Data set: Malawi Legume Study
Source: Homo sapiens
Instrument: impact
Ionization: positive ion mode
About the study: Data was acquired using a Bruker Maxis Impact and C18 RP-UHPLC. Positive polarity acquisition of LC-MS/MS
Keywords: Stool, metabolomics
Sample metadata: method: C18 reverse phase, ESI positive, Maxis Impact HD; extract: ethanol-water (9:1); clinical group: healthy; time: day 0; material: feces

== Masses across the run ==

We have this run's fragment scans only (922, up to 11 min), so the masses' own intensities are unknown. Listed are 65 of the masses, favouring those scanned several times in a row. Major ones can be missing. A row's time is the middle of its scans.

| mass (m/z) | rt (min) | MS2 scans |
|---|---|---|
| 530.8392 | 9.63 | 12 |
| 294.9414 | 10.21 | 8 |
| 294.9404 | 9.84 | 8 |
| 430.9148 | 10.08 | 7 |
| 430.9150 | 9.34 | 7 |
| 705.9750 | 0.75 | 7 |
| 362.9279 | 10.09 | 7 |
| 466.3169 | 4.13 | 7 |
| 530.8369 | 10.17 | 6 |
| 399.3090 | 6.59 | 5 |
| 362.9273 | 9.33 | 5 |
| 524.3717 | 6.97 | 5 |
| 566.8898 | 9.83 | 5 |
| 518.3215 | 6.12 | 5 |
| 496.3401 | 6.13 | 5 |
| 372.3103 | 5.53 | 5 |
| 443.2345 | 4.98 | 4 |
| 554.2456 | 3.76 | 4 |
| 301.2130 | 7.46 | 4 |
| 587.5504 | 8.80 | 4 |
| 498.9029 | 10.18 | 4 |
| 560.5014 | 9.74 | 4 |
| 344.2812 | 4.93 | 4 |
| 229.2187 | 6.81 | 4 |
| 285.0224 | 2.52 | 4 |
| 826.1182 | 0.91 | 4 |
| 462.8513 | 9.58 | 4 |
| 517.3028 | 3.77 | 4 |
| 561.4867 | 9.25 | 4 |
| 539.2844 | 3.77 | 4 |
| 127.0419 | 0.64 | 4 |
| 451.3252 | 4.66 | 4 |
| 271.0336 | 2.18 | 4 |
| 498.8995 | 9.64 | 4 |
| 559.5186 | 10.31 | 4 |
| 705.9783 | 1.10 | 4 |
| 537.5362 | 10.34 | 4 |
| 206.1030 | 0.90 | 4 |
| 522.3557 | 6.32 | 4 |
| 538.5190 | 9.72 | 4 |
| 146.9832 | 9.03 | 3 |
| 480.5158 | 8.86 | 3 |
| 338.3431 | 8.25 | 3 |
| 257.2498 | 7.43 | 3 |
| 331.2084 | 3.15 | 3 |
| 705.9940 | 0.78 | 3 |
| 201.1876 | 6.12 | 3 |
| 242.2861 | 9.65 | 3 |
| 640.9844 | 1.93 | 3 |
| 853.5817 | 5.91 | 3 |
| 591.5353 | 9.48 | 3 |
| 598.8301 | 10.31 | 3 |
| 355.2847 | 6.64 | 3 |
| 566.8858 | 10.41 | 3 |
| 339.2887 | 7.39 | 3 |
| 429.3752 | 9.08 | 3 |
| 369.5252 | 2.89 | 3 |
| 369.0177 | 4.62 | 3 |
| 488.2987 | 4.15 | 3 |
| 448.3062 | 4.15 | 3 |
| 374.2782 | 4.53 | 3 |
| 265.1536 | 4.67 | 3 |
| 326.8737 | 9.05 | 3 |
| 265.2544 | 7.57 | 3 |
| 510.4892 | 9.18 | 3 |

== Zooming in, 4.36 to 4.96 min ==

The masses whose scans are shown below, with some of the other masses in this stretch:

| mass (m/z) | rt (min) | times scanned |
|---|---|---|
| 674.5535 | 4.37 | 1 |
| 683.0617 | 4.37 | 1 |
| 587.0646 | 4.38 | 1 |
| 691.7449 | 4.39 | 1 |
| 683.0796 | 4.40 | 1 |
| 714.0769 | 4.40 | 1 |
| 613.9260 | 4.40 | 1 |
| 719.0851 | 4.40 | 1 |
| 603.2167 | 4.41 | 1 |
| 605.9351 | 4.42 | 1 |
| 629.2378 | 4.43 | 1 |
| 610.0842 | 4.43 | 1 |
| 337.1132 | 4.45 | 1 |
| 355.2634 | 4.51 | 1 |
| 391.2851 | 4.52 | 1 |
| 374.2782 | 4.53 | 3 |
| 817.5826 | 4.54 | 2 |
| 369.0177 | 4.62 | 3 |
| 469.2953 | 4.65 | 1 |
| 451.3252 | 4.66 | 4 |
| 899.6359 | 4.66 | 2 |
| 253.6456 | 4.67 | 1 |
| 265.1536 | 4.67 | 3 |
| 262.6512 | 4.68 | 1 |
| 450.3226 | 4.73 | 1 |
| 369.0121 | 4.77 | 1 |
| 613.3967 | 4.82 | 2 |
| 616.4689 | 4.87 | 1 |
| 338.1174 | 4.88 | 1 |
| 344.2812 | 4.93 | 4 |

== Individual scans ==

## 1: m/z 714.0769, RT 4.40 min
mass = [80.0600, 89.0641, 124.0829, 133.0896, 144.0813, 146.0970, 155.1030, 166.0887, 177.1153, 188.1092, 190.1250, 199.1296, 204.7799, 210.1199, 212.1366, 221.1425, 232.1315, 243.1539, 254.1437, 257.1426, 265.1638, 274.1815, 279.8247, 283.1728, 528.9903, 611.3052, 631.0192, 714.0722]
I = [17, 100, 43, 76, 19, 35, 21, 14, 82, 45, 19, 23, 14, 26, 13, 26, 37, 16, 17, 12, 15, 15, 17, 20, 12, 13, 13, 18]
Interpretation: No formula scored well. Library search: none.

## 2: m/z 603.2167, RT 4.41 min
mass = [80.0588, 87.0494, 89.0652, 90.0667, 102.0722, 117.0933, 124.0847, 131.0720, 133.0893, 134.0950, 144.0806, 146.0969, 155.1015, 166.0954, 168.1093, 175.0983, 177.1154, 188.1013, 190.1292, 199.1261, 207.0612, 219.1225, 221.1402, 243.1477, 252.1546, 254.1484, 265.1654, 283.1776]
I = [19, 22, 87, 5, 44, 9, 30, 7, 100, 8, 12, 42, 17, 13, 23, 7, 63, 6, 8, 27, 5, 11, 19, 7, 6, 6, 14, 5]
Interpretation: No formula scored well. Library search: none.

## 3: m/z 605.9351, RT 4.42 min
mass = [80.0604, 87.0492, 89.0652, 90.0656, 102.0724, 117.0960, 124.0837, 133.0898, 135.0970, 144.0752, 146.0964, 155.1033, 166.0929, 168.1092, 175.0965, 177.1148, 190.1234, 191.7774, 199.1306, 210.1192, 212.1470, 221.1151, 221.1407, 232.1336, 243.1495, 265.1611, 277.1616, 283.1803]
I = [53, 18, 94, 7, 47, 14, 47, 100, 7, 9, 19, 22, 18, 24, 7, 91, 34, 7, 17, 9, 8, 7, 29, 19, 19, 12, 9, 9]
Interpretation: No formula scored well. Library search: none.

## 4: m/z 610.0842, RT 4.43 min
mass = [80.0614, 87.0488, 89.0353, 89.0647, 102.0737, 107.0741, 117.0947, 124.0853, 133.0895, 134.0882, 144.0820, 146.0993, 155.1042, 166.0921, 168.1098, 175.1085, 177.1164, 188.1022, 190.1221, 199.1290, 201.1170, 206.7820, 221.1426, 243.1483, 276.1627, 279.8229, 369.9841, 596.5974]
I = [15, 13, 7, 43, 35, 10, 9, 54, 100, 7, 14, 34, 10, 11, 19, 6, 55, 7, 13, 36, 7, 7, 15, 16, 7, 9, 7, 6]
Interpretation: No formula scored well. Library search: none.

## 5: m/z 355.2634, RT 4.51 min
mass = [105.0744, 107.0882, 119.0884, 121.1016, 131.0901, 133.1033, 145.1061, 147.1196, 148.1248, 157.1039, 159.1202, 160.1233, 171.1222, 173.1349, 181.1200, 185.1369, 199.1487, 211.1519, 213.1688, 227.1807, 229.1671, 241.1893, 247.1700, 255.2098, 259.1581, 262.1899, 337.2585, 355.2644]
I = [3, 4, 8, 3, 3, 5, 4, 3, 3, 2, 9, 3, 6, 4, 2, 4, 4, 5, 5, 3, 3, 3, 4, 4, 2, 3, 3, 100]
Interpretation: Ion formula C24H35O2+; adduct and structure open.

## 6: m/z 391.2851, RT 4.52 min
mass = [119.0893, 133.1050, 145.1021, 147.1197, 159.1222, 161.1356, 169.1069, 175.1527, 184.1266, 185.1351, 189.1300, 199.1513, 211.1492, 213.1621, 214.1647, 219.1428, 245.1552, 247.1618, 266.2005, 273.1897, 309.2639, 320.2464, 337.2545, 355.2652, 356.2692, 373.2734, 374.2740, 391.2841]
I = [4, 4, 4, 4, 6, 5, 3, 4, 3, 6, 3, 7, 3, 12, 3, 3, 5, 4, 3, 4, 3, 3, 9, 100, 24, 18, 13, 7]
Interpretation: Ion C24H39O4+, likely [M+H]+ of C24H38O4; structure open. A better scan would help confirm this.
Peak assignments: m/z 391.2841 precursor; m/z 373.2734 C24H37O3+ (loss of H2O); m/z 355.2652 C24H35O2+ (loss of 2 H2O); m/z 337.2545 C24H33O+ (loss of 3 H2O); m/z 245.1552 C16H21O2+ (loss of C8H18O2); m/z 145.1021 C11H13+

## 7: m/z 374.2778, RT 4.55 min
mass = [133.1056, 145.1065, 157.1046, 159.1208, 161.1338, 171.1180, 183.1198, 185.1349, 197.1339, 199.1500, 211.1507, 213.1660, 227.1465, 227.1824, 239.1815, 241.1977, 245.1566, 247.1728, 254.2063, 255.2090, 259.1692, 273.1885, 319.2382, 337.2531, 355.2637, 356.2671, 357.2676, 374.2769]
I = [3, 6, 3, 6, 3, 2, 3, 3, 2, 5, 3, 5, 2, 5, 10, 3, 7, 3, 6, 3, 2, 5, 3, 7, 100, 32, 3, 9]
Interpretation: Formula candidates: C22H36N3O2+ 0.31. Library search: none.

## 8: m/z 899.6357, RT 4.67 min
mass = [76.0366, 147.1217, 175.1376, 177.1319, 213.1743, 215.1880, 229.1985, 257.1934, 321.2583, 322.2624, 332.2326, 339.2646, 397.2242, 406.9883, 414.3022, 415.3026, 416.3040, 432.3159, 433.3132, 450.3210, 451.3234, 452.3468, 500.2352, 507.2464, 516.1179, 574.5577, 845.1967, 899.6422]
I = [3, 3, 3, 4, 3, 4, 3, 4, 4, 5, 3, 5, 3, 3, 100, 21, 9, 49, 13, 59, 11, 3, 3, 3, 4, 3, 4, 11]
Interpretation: Ion formula C52H87N2O10+; adduct and structure open. Class: Steroids and steroid derivatives.
Peak assignments: m/z 899.6422 precursor; m/z 450.3210 C26H44NO5+; m/z 414.3022 C26H40NO3+; m/z 339.2646 C19H35N2O3+; m/z 321.2583 C24H33+

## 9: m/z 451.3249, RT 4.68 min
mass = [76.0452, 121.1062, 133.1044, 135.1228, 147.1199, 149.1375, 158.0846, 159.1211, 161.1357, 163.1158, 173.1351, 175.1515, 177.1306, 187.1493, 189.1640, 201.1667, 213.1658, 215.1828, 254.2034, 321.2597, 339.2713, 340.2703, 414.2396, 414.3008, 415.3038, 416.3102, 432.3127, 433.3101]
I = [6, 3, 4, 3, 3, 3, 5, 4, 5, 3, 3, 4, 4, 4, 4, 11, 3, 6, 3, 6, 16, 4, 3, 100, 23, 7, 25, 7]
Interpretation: Likely Glycoursodeoxycholic acid, CC(CCC(=O)NCC(=O)O)C1CCC2C3C(O)CC4CC(O)CCC4(C)C3CCC12C or a close isomer (C26H43NO5, [M+H]+). Class: Steroids and steroid derivatives. The selected precursor is its M+1 isotope peak.

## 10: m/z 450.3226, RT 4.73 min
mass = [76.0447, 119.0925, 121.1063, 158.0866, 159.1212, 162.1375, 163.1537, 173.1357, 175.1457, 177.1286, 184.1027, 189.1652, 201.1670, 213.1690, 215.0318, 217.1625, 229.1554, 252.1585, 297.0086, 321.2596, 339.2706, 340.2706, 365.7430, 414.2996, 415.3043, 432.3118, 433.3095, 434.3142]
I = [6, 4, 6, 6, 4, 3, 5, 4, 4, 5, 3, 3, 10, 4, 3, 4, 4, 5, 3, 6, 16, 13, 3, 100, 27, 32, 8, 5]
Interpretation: Ion C26H44NO5+, likely [M+H]+ of C26H43NO5; structure open. A better scan would help confirm this.
Peak assignments: m/z 432.3118 C26H42NO4+ (loss of H2O); m/z 414.2996 C26H40NO3+ (loss of 2 H2O); m/z 339.2706 C24H35O+; m/z 321.2596 C24H33+; m/z 252.1585 C14H22NO3+ (loss of C12H22O2); m/z 177.1286 C12H17O+
Possible structures for C26H43NO5 [M+H]+ (probability): 0.32 glycodeoxycholic acid, CC(CCC(=O)NCC(=O)O)C1CCC2C3CCC4CC(O)CCC4(C)C3CC(O)C12C; 0.68 not listed

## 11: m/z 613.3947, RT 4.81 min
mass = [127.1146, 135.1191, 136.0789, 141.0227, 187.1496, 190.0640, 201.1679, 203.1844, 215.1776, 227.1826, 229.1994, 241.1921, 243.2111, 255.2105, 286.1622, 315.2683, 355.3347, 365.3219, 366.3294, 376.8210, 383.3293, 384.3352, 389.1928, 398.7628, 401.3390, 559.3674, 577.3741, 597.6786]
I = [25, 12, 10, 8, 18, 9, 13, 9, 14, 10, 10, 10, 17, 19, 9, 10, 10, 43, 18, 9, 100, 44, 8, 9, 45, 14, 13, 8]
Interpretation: Ion C33H57O10+, likely [M+H]+ of C33H56O10; structure open. A better scan would help confirm this.
Peak assignments: m/z 577.3741 C33H53O8+ (loss of 2 H2O); m/z 559.3674 C33H51O7+ (loss of 3 H2O); m/z 401.3390 C27H45O2+; m/z 383.3293 C27H43O+; m/z 355.3347 C26H43+; m/z 315.2683 C22H35O+; m/z 255.2105 C19H27+; m/z 243.2111 C18H27+; m/z 187.1496 C14H19+
Possible structures for C33H56O10 [M+H]+ (probability): 0.18 cholestane-3,7,12,25-tetrol-3-glucuronide, CC(CCCC(C)(C)O)C1CCC2C3C(O)CC4CC(OC5OC(C(=O)O)C(O)C(O)C5O)CCC4(C)C3CC(O)C12C; 0.82 not listed

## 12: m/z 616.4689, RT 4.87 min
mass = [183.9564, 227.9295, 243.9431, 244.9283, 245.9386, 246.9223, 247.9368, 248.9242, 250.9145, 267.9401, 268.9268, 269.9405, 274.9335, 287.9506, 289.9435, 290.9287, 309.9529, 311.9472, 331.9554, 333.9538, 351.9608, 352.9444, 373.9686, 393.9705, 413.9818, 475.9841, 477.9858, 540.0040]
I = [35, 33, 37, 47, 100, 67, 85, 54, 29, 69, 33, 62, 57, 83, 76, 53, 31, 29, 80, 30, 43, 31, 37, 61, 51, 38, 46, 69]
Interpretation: Tentative composition C30H66NO11+. A better scan would help confirm this. Some main peaks are unassigned, so the spectrum may be mixed.

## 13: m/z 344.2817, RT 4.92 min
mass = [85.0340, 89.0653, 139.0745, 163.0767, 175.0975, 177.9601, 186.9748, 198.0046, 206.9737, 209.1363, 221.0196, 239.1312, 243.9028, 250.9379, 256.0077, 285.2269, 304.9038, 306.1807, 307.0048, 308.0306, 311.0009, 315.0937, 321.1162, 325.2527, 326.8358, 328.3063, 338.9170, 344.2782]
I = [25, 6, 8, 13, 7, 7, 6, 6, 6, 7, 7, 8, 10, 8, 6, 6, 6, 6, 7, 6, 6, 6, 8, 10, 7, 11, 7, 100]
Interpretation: Ion formula C19H38NO4+; adduct and structure open. A better scan would help confirm this.

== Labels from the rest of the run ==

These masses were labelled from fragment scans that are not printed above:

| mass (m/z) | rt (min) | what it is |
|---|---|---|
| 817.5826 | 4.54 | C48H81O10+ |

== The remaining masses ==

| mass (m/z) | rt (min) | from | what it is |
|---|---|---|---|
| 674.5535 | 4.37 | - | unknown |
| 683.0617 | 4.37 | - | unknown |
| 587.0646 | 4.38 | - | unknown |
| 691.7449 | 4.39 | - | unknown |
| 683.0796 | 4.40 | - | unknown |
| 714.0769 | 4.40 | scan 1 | unknown |
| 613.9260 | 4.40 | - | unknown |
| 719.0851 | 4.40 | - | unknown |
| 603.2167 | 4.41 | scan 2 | unknown |
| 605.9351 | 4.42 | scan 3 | unknown |
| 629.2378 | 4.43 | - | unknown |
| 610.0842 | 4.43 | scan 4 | unknown |
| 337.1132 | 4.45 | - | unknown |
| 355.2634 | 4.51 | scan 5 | probably C24H35O2+ |
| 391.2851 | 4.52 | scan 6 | probably C24H38O4 [M+H]+ |
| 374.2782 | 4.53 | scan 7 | unknown |
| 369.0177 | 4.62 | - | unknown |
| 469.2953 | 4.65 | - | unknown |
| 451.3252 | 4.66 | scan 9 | perhaps an isotope peak of C26H44NO5+ |
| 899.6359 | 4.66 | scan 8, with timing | probably [2M+H]+ of the molecule that gives 450.3226 (C26H43NO5) |
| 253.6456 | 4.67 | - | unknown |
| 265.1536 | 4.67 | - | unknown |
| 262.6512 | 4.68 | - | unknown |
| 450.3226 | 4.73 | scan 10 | probably C26H43NO5 [M+H]+ |
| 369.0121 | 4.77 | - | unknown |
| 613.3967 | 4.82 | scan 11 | probably C33H56O10 [M+H]+ |
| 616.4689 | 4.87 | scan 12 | tentatively C30H66NO11+ (the spectrum may be mixed) |
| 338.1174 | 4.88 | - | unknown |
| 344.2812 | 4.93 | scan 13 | probably C19H38NO4+ |

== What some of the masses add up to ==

- At 4.73 min, 2 masses probably come from one molecule, C26H43NO5: 450.3226 [M+H]+ and 899.6359 [2M+H]+.